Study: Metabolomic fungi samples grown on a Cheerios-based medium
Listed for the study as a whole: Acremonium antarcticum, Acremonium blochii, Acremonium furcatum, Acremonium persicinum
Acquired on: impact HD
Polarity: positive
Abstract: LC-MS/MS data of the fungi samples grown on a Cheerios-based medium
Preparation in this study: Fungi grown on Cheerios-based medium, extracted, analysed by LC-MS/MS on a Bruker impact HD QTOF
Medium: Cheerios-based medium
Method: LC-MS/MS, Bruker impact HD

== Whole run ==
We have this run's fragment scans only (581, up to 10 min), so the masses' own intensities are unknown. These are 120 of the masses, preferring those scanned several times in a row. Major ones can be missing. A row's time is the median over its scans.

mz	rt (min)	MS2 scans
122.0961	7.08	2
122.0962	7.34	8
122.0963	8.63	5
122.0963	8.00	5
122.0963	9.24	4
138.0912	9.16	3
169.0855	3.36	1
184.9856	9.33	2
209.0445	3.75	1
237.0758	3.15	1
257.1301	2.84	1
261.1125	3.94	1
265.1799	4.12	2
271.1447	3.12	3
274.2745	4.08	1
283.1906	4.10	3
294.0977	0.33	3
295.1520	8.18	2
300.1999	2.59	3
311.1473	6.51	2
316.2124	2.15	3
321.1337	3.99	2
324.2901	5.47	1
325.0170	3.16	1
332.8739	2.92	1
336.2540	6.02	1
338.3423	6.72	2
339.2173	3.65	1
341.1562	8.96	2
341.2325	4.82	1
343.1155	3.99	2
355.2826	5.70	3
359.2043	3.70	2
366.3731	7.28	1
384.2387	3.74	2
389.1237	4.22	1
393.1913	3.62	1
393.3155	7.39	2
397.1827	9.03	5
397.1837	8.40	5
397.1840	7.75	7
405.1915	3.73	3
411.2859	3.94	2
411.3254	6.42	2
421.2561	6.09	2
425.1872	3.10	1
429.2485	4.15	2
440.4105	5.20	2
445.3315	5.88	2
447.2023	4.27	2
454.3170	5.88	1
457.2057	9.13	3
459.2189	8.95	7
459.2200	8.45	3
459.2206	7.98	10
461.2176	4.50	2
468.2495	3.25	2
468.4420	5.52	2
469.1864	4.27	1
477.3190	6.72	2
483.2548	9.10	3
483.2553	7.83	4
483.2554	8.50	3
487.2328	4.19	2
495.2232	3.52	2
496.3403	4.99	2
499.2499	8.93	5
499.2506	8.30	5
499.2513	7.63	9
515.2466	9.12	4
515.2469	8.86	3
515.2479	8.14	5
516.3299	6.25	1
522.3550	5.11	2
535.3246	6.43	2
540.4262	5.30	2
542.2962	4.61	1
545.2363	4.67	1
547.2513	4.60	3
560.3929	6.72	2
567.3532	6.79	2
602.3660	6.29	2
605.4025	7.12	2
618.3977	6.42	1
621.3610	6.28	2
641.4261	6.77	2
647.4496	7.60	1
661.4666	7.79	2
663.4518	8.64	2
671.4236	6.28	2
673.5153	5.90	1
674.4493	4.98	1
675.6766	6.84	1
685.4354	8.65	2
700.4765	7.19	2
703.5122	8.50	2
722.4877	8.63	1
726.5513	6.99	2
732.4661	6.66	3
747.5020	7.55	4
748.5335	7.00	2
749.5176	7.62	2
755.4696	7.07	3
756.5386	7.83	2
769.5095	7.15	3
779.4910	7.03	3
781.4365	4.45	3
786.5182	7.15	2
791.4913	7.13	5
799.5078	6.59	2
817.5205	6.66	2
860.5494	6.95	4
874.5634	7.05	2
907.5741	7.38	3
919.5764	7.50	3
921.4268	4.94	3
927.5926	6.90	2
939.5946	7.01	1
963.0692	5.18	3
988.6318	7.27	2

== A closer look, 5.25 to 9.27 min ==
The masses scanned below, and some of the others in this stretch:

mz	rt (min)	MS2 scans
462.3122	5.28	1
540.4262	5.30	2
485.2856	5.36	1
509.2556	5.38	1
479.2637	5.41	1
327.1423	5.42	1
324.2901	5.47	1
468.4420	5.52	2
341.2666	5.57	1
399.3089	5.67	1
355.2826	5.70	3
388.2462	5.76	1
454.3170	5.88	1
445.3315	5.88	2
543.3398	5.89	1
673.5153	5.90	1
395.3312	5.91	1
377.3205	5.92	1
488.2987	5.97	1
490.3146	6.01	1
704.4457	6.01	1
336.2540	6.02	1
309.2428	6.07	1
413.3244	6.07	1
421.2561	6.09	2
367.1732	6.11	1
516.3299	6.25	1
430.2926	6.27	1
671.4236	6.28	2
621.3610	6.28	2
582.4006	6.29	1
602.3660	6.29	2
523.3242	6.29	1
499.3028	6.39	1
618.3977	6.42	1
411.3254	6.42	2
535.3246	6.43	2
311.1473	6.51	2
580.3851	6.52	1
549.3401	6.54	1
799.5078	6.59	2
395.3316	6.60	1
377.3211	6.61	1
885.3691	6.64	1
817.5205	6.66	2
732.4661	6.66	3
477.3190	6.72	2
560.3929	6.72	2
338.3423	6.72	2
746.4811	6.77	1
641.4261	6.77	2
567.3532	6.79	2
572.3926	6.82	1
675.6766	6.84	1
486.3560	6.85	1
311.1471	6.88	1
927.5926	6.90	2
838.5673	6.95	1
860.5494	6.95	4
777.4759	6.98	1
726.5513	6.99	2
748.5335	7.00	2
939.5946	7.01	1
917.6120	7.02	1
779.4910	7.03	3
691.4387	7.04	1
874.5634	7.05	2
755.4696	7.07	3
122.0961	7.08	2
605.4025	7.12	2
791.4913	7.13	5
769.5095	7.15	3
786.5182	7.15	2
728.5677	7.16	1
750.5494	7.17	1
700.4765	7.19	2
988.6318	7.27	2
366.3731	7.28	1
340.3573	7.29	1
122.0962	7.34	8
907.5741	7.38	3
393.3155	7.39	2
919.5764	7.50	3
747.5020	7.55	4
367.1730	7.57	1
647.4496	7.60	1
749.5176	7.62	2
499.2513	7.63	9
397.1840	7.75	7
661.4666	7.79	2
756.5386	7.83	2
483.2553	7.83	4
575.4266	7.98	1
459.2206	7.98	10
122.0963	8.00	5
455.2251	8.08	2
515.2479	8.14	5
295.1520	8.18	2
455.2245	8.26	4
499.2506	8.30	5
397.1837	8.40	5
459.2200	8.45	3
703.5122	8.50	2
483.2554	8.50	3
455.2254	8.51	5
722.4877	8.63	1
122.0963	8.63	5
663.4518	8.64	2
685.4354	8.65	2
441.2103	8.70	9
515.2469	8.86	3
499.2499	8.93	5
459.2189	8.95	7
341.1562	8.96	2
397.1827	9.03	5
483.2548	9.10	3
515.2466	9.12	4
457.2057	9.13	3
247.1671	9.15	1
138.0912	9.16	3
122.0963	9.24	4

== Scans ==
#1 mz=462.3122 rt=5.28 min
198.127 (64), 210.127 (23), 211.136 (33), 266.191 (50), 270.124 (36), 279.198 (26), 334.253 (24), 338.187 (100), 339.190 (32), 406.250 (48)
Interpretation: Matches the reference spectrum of echinulin. Formula C29H39N3O2, ion [M+H]+, structure C=CC(C)(C)c1[nH]c2c(CC=C(C)C)cc(CC=C(C)C)cc2c1CC1NC(=O)C(C)NC1=O.
Annotated peaks:
198.127 C14H16N+
210.127 C15H16N+
211.136 C15H17N+•
270.124 C15H16N3O2+
279.198 C20H25N+•
334.253 C24H32N+
338.187 C20H24N3O2+
406.250 C25H32N3O2+

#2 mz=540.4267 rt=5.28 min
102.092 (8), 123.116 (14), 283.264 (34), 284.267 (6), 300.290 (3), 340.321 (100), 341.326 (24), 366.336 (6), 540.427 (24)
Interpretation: The ion is C31H58NO6+.
Annotated peaks:
102.092 C5H12NO+
123.116 C9H15+
283.264 C18H35O2+
340.321 C21H42NO2+
366.336 C23H44NO2+
540.427 C31H58NO6+ (precursor)

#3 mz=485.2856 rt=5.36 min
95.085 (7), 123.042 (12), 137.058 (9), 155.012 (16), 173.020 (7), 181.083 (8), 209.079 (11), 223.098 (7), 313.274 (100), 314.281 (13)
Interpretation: Low-mass fragments fit 95.085 C7H11+. Formula: undetermined. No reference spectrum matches.

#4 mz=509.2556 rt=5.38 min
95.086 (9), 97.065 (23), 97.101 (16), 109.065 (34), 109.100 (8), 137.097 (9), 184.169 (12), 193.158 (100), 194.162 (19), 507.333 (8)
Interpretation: Low-mass fragments fit 109.065 C7H9O+, 97.101 C7H13+. Formula: undetermined. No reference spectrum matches.

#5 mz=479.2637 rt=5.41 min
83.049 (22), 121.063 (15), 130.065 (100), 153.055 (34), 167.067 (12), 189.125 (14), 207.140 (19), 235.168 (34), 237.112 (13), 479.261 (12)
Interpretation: Low-mass fragments fit 153.055 C8H9O3+, 130.065 C9H8N+, 83.049 C5H7O+. Commonly read as 130.065 (indole methylene), though other structures fit. Formula: undetermined. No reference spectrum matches.

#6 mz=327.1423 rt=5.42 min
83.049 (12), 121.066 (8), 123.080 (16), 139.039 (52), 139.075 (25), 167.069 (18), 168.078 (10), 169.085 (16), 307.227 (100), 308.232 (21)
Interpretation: Ion formula probably C14H24NaO7+. The call may need more than this one scan.

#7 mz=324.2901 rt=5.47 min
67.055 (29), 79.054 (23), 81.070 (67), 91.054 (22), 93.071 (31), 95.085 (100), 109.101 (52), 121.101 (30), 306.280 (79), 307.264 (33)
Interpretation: The ion is C20H38NO2+.
Annotated peaks:
67.055 C5H7+
79.054 C6H7+
81.070 C6H9+
91.054 C7H7+
93.071 C7H9+
95.085 C7H11+
109.101 C8H13+
121.101 C9H13+
306.280 C20H36NO+
307.264 C20H35O2+

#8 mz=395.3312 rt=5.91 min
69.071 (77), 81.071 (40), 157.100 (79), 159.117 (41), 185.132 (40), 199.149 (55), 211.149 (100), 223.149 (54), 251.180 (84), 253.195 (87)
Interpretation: The ion is C28H43O+.
Annotated peaks:
69.071 C5H9+
81.071 C6H9+
157.100 C12H13+
159.117 C12H15+
185.132 C14H17+
199.149 C15H19+
211.149 C16H19+
223.149 C17H19+
251.180 C19H23+
253.195 C19H25+
Candidates, with the chance of each:
Cerevisterol, CC(C)C(C)C=CC(C)C1CCC2C3=CC(O)C4(O)CC(O)CCC4(C)C3CCC21C as [M+H-2H2O]+: 17%
ergosta-5,7,22,24(28)-tetraen-3beta-ol, C=C(C=CC(C)C1CCC2C3=CC=C4CC(O)CCC4(C)C3CCC21C)C(C)C as [M+H]+: 14%
2beta,3beta,12alpha-trihydroxyergosta-7,22-diene, CC(C)C(C)C=CC(C)C1CCC2C3=CCC4CC(O)C(O)CC4(C)C3CC(O)C21C as [M+H-2H2O]+: 6%
not listed: 63%

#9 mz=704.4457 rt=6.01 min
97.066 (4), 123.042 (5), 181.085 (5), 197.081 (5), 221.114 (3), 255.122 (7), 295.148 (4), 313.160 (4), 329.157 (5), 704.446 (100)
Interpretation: Ion formula probably C36H63N3NaO9+.
Annotated peaks:
97.066 C6H9O+
181.085 C8H11N3O2+•
197.081 C10H13O4+
255.122 C13H19O5+
295.148 C23H19+
313.160 C11H25N2O8+
329.157 C14H26NaO7+
704.446 C36H63N3NaO9+ (precursor)
Candidates for C36H63N3O9 [M+Na]+, with the chance of each:
Enniatin A, CCC(C)C1C(=O)OC(C(C)C)C(=O)N(C)C(C(C)CC)C(=O)OC(C(C)C)C(=O)N(C)C(C(C)CC)C(=O)OC(C(C)C)C(=O)N1C: 19%
CCC(C)C1OC(=O)C(C(C)C)N(C)C(=O)C(C(C)CC)OC(=O)C(C(C)C)N(C)C(=O)C(C(C)CC)OC(=O)C(C(C)C)N(C)C1=O: 6%
Enniatin C, CC(C)CC1C(=O)OC(C(C)C)C(=O)N(C)C(CC(C)C)C(=O)OC(C(C)C)C(=O)N(C)C(CC(C)C)C(=O)OC(C(C)C)C(=O)N1C: 5%
not listed: 70%

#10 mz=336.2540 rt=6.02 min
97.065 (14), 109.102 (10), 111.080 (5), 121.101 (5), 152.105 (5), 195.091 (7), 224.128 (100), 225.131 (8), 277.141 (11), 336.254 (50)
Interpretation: The ion is C20H34NO3+.
Annotated peaks:
97.065 C6H9O+
109.102 C8H13+
111.080 C7H11O+
121.101 C9H13+
224.128 C12H18NO3+
336.254 C20H34NO3+ (precursor)

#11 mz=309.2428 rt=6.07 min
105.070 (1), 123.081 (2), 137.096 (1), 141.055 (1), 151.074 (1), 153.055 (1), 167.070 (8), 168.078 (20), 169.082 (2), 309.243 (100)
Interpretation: The ion is C19H33O3+.
Annotated peaks:
105.070 C8H9+
123.081 C8H11O+
137.096 C9H13O+
141.055 C7H9O3+
151.074 C9H11O2+
167.070 C9H11O3+
168.078 C9H12O3+•
309.243 C19H33O3+ (precursor)

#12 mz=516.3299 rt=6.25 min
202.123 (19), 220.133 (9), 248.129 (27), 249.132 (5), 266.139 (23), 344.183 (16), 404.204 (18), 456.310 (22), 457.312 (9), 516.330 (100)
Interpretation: Likely formula C28H47NO6 ([M+Na]+, ion C28H47NNaO6+).
Annotated peaks:
202.123 C13H16NO+
220.133 C13H18NO2+
248.129 C14H18NO3+
266.139 C14H20NO4+
344.183 C18H27NNaO4+
404.204 C20H31NNaO6+
456.310 C28H42NO4+
516.330 C28H47NNaO6+ (precursor)

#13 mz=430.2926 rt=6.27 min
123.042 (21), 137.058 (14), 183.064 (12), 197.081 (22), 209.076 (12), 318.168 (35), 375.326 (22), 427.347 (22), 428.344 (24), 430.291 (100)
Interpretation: Formula: undetermined. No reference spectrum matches.

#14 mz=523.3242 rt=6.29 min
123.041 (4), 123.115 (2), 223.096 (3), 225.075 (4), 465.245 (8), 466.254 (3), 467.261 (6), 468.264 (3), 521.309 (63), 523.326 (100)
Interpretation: Precursor loses C4H8 to 467.261. Formula: undetermined. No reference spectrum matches.

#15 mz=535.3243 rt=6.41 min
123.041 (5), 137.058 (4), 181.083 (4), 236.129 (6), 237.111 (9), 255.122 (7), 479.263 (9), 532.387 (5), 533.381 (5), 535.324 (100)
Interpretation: Ion formula probably C28H48NaO8+. A better scan would help confirm this.

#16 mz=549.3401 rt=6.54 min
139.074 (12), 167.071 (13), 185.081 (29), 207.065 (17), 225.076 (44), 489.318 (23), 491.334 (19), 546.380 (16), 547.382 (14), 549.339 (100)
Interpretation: Precursor loses C2H4O2 to 489.318. Low-mass fragments fit 167.071 C9H11O3+. Formula: undetermined. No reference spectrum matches.

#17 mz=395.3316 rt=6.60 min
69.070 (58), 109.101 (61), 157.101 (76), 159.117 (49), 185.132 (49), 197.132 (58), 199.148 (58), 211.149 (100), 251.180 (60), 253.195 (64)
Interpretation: The ion is C28H43O+.
Annotated peaks:
69.070 C5H9+
109.101 C8H13+
157.101 C12H13+
159.117 C12H15+
185.132 C14H17+
197.132 C15H17+
199.148 C15H19+
251.180 C19H23+
253.195 C19H25+
Candidates, with the chance of each:
Cerevisterol, CC(C)C(C)C=CC(C)C1CCC2C3=CC(O)C4(O)CC(O)CCC4(C)C3CCC21C as [M+H-2H2O]+: 16%
ergosta-5,7,22,24(28)-tetraen-3beta-ol, C=C(C=CC(C)C1CCC2C3=CC=C4CC(O)CCC4(C)C3CCC21C)C(C)C as [M+H]+: 14%
2beta,3beta,12alpha-trihydroxyergosta-7,22-diene, CC(C)C(C)C=CC(C)C1CCC2C3=CCC4CC(O)C(O)CC4(C)C3CC(O)C21C as [M+H-2H2O]+: 6%
not listed: 64%

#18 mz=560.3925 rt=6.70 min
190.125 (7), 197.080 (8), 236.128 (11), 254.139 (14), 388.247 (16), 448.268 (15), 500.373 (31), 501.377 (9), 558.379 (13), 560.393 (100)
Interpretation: Likely formula C31H55NO6 ([M+Na]+, ion C31H55NNaO6+).
Annotated peaks:
197.080 C10H13O4+
236.128 C13H18NO3+
254.139 C13H20NO4+
448.268 C23H39NNaO6+
500.373 C31H50NO4+
560.393 C31H55NNaO6+ (precursor)

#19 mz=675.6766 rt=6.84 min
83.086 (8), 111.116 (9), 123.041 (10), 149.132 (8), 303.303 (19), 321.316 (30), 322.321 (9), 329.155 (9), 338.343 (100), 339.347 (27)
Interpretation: The ion is C44H87N2O2+.
Annotated peaks:
83.086 C6H11+
111.116 C8H15+
149.132 C11H17+
338.343 C22H44NO+

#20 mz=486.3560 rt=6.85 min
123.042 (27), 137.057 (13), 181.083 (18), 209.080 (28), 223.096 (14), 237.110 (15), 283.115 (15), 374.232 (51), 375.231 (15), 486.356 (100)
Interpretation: Formula: undetermined. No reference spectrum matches.

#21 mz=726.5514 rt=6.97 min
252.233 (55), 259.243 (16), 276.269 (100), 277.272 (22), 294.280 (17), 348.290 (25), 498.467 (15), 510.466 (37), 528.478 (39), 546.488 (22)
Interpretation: [M+H]+ of HexCer 35:3;O3, C41H75NO9.
Annotated peaks:
252.233 C16H30NO+
259.243 C19H31+
276.269 C19H34N+
294.280 C19H36NO+
348.290 C22H38NO2+
498.467 C34H60NO+
528.478 C35H62NO2+
546.488 C35H64NO3+

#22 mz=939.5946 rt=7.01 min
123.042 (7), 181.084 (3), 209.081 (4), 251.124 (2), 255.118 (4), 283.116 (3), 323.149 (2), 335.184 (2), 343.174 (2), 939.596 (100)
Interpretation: [M+Na]+ of C56H84O10; best candidate, uncertain: CC(C)(C)c1cc(CCC(=O)OCC(CO)(COC(=O)CCc2cc(C(C)(C)C)c(O)c(C(C)(C)C)c2)COC(=O)CCc2cc(C(C)(C)C)c(O)c(C(C)(C)C)c2)cc(C(C)(C)C)c1O. Another ion of the same compound would help confirm this.
Annotated peaks:
181.084 C8H14NaO3+
283.116 C12H20NaO6+
323.149 C17H23O6+
343.174 C17H27O7+
939.596 C56H84NaO10+ (precursor)

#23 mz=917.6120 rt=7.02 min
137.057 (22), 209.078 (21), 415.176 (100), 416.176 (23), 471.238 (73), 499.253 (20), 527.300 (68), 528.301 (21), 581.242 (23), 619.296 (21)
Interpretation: Elutes with scan 22, and the two masses fit one molecule, C56H84O10, as [M+Na]+ there and [M+H]+ here. [M+H]+ of C56H84O10; best candidate, uncertain: CC(C)(C)c1cc(CCC(=O)OCC(CO)(COC(=O)CCc2cc(C(C)(C)C)c(O)c(C(C)(C)C)c2)COC(=O)CCc2cc(C(C)(C)C)c(O)c(C(C)(C)C)c2)cc(C(C)(C)C)c1O. A better scan would help confirm this.
Annotated peaks:
415.176 C23H27O7+
471.238 C27H35O7+
499.253 C25H39O10+
527.300 C31H43O7+
Candidates for C56H84O10 [M+H]+, with the chance of each:
CC(C)(C)c1cc(CCC(=O)OCC(CO)(COC(=O)CCc2cc(C(C)(C)C)c(O)c(C(C)(C)C)c2)COC(=O)CCc2cc(C(C)(C)C)c(O)c(C(C)(C)C)c2)cc(C(C)(C)C)c1O: 60%
not listed: 40%

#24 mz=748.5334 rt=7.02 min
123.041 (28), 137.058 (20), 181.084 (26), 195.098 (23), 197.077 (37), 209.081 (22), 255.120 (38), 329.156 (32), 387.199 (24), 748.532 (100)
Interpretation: Comes out with scan 21, and together they fit one molecule, C41H75NO9, as [M+H]+ there and [M+Na]+ here. Probably HexCer 35:3;O3, C41H75NO9, as [M+Na]+. Another ion of the same compound would help confirm this.
Annotated peaks:
181.084 C8H14NaO3+
195.098 C9H16NaO3+
255.120 C11H20NaO5+
329.156 C14H26NaO7+
387.199 C17H32NaO8+
748.532 C41H75NNaO9+ (precursor)

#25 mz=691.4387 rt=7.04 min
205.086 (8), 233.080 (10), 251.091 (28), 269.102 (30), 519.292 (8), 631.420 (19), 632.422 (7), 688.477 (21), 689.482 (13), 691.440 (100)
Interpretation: Likely formula C37H64O10 ([M+Na]+, ion C37H64NaO10+).
Annotated peaks:
205.086 C12H13O3+
233.080 C13H13O4+
251.091 C13H15O5+
269.102 C13H17O6+
519.292 C27H44NaO8+
691.440 C37H64NaO10+ (precursor)

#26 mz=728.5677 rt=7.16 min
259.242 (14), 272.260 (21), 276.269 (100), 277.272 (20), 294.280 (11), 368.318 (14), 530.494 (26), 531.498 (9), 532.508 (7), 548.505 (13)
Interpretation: [M+H]+ of HexCer 35:2;O3, C41H77NO9.
Annotated peaks:
259.242 C19H31+
276.269 C19H34N+
294.280 C19H36NO+
530.494 C35H64NO2+
532.508 C35H66NO2+
548.505 C35H66NO3+

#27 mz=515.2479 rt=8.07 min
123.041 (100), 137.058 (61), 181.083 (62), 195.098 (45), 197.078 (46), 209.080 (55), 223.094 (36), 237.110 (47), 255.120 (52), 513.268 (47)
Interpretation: Ion formula probably C23H40NaO11+. A better scan would help confirm this.
Annotated peaks:
197.078 C8H14NaO4+
223.094 C10H16NaO4+
237.110 C11H18NaO4+
255.120 C11H20NaO5+

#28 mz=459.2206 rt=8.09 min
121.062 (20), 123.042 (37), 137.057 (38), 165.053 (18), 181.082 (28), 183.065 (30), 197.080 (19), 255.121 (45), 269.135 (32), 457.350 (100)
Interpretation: Reads as magnesium adduct ion (MgC16H38N3O8Cl+).

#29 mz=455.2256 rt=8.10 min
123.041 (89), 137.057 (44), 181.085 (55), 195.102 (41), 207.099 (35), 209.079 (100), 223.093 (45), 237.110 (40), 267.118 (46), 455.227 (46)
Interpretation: Likely formula C21H36O9 ([M+Na]+, ion C21H36NaO9+). A better scan would help confirm this.
Annotated peaks:
181.085 C8H14NaO3+
195.102 C11H15O3+
207.099 C10H16NaO3+
237.110 C11H18NaO4+
455.227 C21H36NaO9+ (precursor)

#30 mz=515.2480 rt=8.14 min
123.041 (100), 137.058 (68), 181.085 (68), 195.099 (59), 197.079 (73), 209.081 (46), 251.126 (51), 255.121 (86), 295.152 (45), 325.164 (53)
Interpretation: Ion formula probably C23H40NaO11+. A better scan would help confirm this.
Annotated peaks:
195.099 C9H16NaO3+
197.079 C8H14NaO4+
251.126 C12H20NaO4+
255.121 C11H20NaO5+
295.152 C14H24NaO5+
325.164 C17H25O6+

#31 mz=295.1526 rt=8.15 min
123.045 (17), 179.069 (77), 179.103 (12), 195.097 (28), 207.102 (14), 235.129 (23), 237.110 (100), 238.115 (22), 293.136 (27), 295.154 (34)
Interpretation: Ion formula probably C14H24NaO5+. A better scan would help confirm this.
Annotated peaks:
179.069 C8H12NaO3+
207.102 C12H15O3+
237.110 C11H18NaO4+
295.154 C14H24NaO5+ (precursor)

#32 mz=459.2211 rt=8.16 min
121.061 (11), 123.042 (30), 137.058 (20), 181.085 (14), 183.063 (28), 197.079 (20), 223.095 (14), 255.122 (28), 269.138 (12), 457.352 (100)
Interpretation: Reads as magnesium adduct ion (MgC16H38N3O8Cl+).

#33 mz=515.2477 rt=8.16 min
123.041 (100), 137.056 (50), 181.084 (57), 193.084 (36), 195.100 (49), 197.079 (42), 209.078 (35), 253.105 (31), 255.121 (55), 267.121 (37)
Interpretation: Ion formula probably C23H40NaO11+. A better scan would help confirm this.
Annotated peaks:
181.084 C8H14NaO3+
193.084 C9H14NaO3+
197.079 C8H14NaO4+
253.105 C11H18NaO5+
267.121 C12H20NaO5+

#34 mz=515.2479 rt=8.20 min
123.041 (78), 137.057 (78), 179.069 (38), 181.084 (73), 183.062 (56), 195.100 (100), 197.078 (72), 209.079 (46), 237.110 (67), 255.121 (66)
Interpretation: Ion formula probably C23H40NaO11+. A better scan would help confirm this.
Annotated peaks:
179.069 C8H12NaO3+
181.084 C8H14NaO3+
183.062 C7H12NaO4+
195.100 C9H16NaO3+
197.078 C8H14NaO4+
237.110 C11H18NaO4+
255.121 C11H20NaO5+

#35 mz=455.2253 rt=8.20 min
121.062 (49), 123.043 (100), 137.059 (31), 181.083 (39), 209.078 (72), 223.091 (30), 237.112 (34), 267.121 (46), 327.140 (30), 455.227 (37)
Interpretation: Likely formula C21H36O9 ([M+Na]+, ion C21H36NaO9+). A better scan would help confirm this.
Annotated peaks:
121.062 C6H10NaO+
181.083 C8H14NaO3+
237.112 C13H17O4+
455.227 C21H36NaO9+ (precursor)

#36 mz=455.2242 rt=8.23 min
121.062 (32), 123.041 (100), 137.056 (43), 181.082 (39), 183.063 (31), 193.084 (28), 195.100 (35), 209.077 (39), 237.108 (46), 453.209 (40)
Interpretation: Ion formula probably C21H36NaO9+. A better scan would help confirm this.

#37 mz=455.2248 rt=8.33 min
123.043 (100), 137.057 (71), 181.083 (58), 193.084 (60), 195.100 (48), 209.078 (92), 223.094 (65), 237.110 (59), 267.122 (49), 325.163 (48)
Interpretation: Likely formula C21H36O9 ([M+Na]+, ion C21H36NaO9+).
Annotated peaks:
181.083 C8H14NaO3+
193.084 C9H14NaO3+
195.100 C9H16NaO3+
223.094 C10H16NaO4+
237.110 C11H18NaO4+
267.122 C14H19O5+
325.163 C15H26NaO6+

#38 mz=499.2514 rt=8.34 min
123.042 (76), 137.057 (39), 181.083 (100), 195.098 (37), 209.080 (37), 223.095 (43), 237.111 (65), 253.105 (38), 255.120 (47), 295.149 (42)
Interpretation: Formula: undetermined. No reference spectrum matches.

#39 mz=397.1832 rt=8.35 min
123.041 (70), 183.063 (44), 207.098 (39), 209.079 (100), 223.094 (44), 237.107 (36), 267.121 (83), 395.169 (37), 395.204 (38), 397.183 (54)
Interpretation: Likely formula C18H30O8 ([M+Na]+, ion C18H30NaO8+). A better scan would help confirm this.
Annotated peaks:
183.063 C7H12NaO4+
207.098 C10H16NaO3+
223.094 C10H16NaO4+
267.121 C12H20NaO5+
397.183 C18H30NaO8+ (precursor)

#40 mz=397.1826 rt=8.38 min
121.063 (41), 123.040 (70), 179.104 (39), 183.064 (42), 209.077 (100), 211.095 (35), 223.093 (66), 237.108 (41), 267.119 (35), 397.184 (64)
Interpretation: Ion formula probably C18H30NaO8+. A better scan would help confirm this.

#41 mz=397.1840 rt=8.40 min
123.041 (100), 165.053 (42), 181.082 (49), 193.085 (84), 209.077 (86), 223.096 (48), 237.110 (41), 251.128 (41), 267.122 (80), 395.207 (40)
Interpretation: The ion is C18H30NaO8+. A better scan would help confirm this.

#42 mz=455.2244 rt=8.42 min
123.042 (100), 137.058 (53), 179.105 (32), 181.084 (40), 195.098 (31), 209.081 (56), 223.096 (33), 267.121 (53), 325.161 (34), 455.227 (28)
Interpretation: Likely formula C21H36O9 ([M+Na]+, ion C21H36NaO9+).
Annotated peaks:
179.105 C9H16NaO2+
181.084 C8H14NaO3+
223.096 C12H15O4+
267.121 C12H20NaO5+
455.227 C21H36NaO9+ (precursor)

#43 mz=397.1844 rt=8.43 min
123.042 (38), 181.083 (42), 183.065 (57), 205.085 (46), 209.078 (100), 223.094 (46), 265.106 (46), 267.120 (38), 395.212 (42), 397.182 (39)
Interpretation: Likely formula C18H30O8 ([M+Na]+, ion C18H30NaO8+). A better scan would help confirm this.
Annotated peaks:
181.083 C8H14NaO3+
183.065 C9H11O4+
223.094 C10H16NaO4+
267.120 C12H20NaO5+
397.182 C18H30NaO8+ (precursor)

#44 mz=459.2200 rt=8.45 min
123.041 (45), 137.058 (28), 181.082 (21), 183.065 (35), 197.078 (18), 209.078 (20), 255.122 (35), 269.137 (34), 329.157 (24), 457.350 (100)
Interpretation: Reads as magnesium adduct ion (MgC16H38N3O8Cl+).

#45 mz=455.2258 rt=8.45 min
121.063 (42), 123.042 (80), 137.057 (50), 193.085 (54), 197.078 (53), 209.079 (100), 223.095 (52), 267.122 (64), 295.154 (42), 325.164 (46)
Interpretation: Likely formula C21H36O9 ([M+Na]+, ion C21H36NaO9+). A better scan would help confirm this.
Annotated peaks:
121.063 C6H10NaO+
197.078 C8H14NaO4+
267.122 C14H19O5+
295.154 C16H23O5+
325.164 C17H25O6+

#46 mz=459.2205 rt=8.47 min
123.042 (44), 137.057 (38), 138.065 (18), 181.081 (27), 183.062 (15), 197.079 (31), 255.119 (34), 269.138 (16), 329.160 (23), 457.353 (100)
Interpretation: Reads as magnesium adduct ion (MgC16H38N3O8Cl+).

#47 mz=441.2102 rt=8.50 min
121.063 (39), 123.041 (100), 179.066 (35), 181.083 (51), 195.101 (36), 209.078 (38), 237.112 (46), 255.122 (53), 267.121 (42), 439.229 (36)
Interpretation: Likely formula C20H34O9 ([M+Na]+, ion C20H34NaO9+). A better scan would help confirm this.
Annotated peaks:
121.063 C6H10NaO+
181.083 C8H14NaO3+
195.101 C11H15O3+
237.112 C13H17O4+
255.122 C13H19O5+
267.121 C12H20NaO5+

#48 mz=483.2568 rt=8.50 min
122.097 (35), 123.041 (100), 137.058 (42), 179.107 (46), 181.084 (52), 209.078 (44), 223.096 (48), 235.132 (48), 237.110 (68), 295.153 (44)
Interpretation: Ion formula probably C23H40NaO9+. A better scan would help confirm this.
Annotated peaks:
179.107 C11H15O2+
181.084 C8H14NaO3+
223.096 C12H15O4+
237.110 C11H18NaO4+

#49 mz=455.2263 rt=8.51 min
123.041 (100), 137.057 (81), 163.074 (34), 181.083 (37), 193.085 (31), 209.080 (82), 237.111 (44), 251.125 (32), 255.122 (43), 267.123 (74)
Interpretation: Likely formula C21H36O9 ([M+Na]+, ion C21H36NaO9+).
Annotated peaks:
163.074 C8H12NaO2+
181.083 C8H14NaO3+
237.111 C13H17O4+
251.125 C12H20NaO4+
255.122 C13H19O5+
267.123 C14H19O5+

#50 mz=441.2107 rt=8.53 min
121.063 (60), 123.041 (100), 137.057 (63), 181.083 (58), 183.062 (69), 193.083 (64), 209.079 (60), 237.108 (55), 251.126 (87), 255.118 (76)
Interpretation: Likely formula C20H34O9 ([M+Na]+, ion C20H34NaO9+). A better scan would help confirm this.
Annotated peaks:
121.063 C6H10NaO+
181.083 C8H14NaO3+
183.062 C7H12NaO4+
193.083 C9H14NaO3+
251.126 C12H20NaO4+

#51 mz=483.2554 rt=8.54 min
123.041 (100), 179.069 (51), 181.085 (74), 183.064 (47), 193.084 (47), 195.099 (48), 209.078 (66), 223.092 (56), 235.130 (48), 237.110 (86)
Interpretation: Ion formula probably C23H40NaO9+. A better scan would help confirm this.
Annotated peaks:
183.064 C7H12NaO4+
193.084 C9H14NaO3+
195.099 C9H16NaO3+
235.130 C12H20NaO3+
237.110 C11H18NaO4+

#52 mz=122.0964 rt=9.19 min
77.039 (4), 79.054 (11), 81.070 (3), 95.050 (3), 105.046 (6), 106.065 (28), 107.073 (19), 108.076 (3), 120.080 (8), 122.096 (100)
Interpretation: Likely formula C8H11N ([M+H]+, ion C8H12N+).
Annotated peaks:
77.039 C6H5+
79.054 C6H7+
81.070 C6H9+
106.065 C7H8N+
107.073 C7H9N+•
122.096 C8H12N+ (precursor)
Candidates for C8H11N [M+H]+, with the chance of each:
2,4,6-Trimethylpyridine, Cc1cc(C)nc(C)c1: 21%
3,5-Xylidine, Cc1cc(C)cc(N)c1: 4%
2,3-Xylidine, Cc1cccc(N)c1C: 3%
2,4-Dimethylaniline, Cc1ccc(N)c(C)c1: 3%
not listed: 69%

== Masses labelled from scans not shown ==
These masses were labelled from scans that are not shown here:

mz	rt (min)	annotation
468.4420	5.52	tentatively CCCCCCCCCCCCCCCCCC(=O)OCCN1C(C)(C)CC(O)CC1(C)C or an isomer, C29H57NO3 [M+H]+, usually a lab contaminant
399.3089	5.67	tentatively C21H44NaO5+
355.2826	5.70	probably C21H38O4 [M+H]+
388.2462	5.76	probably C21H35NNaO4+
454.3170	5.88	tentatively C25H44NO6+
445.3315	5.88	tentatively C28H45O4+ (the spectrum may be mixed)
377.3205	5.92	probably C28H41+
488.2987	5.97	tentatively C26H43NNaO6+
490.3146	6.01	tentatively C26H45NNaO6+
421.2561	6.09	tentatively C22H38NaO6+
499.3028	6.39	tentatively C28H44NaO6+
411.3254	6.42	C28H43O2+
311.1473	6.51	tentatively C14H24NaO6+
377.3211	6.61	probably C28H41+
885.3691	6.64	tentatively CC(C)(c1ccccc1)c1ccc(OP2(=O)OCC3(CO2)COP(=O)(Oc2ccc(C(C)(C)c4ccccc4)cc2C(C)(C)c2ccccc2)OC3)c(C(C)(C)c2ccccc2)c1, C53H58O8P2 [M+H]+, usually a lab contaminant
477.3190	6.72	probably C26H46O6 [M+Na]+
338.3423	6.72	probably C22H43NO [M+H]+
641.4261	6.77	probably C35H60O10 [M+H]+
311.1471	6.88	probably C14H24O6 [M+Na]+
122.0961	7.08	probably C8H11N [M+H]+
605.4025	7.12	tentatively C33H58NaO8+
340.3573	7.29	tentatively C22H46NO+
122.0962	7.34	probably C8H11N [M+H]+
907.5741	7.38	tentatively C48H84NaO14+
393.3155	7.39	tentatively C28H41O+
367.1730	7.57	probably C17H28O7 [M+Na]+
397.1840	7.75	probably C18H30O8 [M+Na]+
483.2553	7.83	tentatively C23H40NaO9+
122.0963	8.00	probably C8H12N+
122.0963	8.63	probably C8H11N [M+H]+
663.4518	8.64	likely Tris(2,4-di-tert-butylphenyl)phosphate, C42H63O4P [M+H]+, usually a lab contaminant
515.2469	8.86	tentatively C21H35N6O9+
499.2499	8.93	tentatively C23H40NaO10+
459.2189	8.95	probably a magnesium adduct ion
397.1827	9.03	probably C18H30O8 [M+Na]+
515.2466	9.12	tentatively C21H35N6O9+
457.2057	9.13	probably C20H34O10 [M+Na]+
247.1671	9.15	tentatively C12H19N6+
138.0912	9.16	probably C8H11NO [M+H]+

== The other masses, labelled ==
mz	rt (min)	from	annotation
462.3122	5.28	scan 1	putatively echinulin, C29H39N3O2 [M+H]+
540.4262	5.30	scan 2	C31H58NO6+
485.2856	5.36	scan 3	no label
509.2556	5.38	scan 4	no label
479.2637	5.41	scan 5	no label
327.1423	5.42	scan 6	tentatively C14H24NaO7+
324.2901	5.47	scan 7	C20H38NO2+
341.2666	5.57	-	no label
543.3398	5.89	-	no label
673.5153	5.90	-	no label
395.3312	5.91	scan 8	C28H43O+
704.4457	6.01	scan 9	tentatively C36H63N3NaO9+
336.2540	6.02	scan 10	C20H34NO3+
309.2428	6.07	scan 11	C19H33O3+
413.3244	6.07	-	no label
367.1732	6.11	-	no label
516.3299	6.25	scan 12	probably C28H47NO6 [M+Na]+
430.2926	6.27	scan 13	no label
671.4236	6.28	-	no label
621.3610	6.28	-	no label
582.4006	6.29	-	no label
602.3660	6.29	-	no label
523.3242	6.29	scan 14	no label
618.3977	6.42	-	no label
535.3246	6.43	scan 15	tentatively C28H48NaO8+
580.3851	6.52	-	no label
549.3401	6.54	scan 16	no label
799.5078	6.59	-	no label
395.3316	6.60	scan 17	C28H43O+
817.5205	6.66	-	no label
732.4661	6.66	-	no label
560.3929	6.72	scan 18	probably C31H55NO6 [M+Na]+
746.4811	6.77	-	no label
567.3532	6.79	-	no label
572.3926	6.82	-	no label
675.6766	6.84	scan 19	C44H87N2O2+
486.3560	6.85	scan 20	no label
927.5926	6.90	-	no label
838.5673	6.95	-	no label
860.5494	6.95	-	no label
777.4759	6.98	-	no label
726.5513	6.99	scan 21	HexCer 35:3;O3, C41H75NO9 [M+H]+
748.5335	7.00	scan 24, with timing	probably [M+Na]+ of the molecule that gives 726.5513 (HexCer 35:3;O3)
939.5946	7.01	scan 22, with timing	probably [M+Na]+ of the molecule that gives 917.6120 (C56H84O10), usually a lab contaminant
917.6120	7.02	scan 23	tentatively CC(C)(C)c1cc(CCC(=O)OCC(CO)(COC(=O)CCc2cc(C(C)(C)C)c(O)c(C(C)(C)C)c2)COC(=O)CCc2cc(C(C)(C)C)c(O)c(C(C)(C)C)c2)cc(C(C)(C)C)c1O, C56H84O10 [M+H]+, usually a lab contaminant
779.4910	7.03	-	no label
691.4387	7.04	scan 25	probably C37H64O10 [M+Na]+
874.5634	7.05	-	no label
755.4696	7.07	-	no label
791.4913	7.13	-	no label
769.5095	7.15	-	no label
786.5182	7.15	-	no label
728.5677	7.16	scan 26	HexCer 35:2;O3, C41H77NO9 [M+H]+
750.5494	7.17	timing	probably [M+Na]+ of the molecule that gives 728.5677 (HexCer 35:2;O3)
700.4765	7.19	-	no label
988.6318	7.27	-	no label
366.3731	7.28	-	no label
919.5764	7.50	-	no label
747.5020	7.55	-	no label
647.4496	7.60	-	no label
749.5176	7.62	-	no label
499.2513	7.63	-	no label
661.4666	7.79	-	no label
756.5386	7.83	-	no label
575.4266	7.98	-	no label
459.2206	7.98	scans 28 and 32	probably a magnesium adduct ion
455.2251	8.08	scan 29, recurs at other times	probably C21H36O9 [M+Na]+ (perhaps background, or a peak's tail)
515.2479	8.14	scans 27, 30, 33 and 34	tentatively C23H40NaO11+
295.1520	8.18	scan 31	tentatively C14H24NaO5+
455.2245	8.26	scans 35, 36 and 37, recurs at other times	probably C21H36O9 [M+Na]+ (perhaps background, or a peak's tail)
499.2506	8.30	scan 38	no label
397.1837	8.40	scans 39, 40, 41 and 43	probably C18H30O8 [M+Na]+
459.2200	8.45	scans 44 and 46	probably a magnesium adduct ion
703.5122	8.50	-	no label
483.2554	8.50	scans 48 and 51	tentatively C23H40NaO9+
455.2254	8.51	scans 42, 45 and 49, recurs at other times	probably C21H36O9 [M+Na]+ (perhaps background, or a peak's tail)
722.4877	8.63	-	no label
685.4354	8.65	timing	probably [M+Na]+ of the molecule that gives 663.4518 (likely Tris(2,4-di-tert-butylphenyl)phosphate), usually a lab contaminant
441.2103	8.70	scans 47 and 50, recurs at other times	probably C20H34O9 [M+Na]+ (perhaps background, or a peak's tail)
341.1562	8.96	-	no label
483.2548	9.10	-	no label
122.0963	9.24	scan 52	probably C8H11N [M+H]+

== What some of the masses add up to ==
- At 6.99 min, 2 masses probably come from one molecule, HexCer 35:3;O3 (C41H75NO9): 726.5513 [M+H]+ and 748.5335 [M+Na]+.
- At 7.02 min, 2 masses probably come from one molecule, tentatively CC(C)(C)c1cc(CCC(=O)OCC(CO)(COC(=O)CCc2cc(C(C)(C)C)c(O)c(C(C)(C)C)c2)COC(=O)CCc2cc(C(C)(C)C)c(O)c(C(C)(C)C)c2)cc(C(C)(C)C)c1O (C56H84O10), usually a lab contaminant: 917.6120 [M+H]+ and 939.5946 [M+Na]+.
- At 7.16 min, 2 masses probably come from one molecule, HexCer 35:2;O3 (C41H77NO9): 728.5677 [M+H]+ and 750.5494 [M+Na]+.
- At 8.64 min, 2 masses probably come from one molecule, likely Tris(2,4-di-tert-butylphenyl)phosphate (C42H63O4P), usually a lab contaminant: 663.4518 [M+H]+ and 685.4354 [M+Na]+.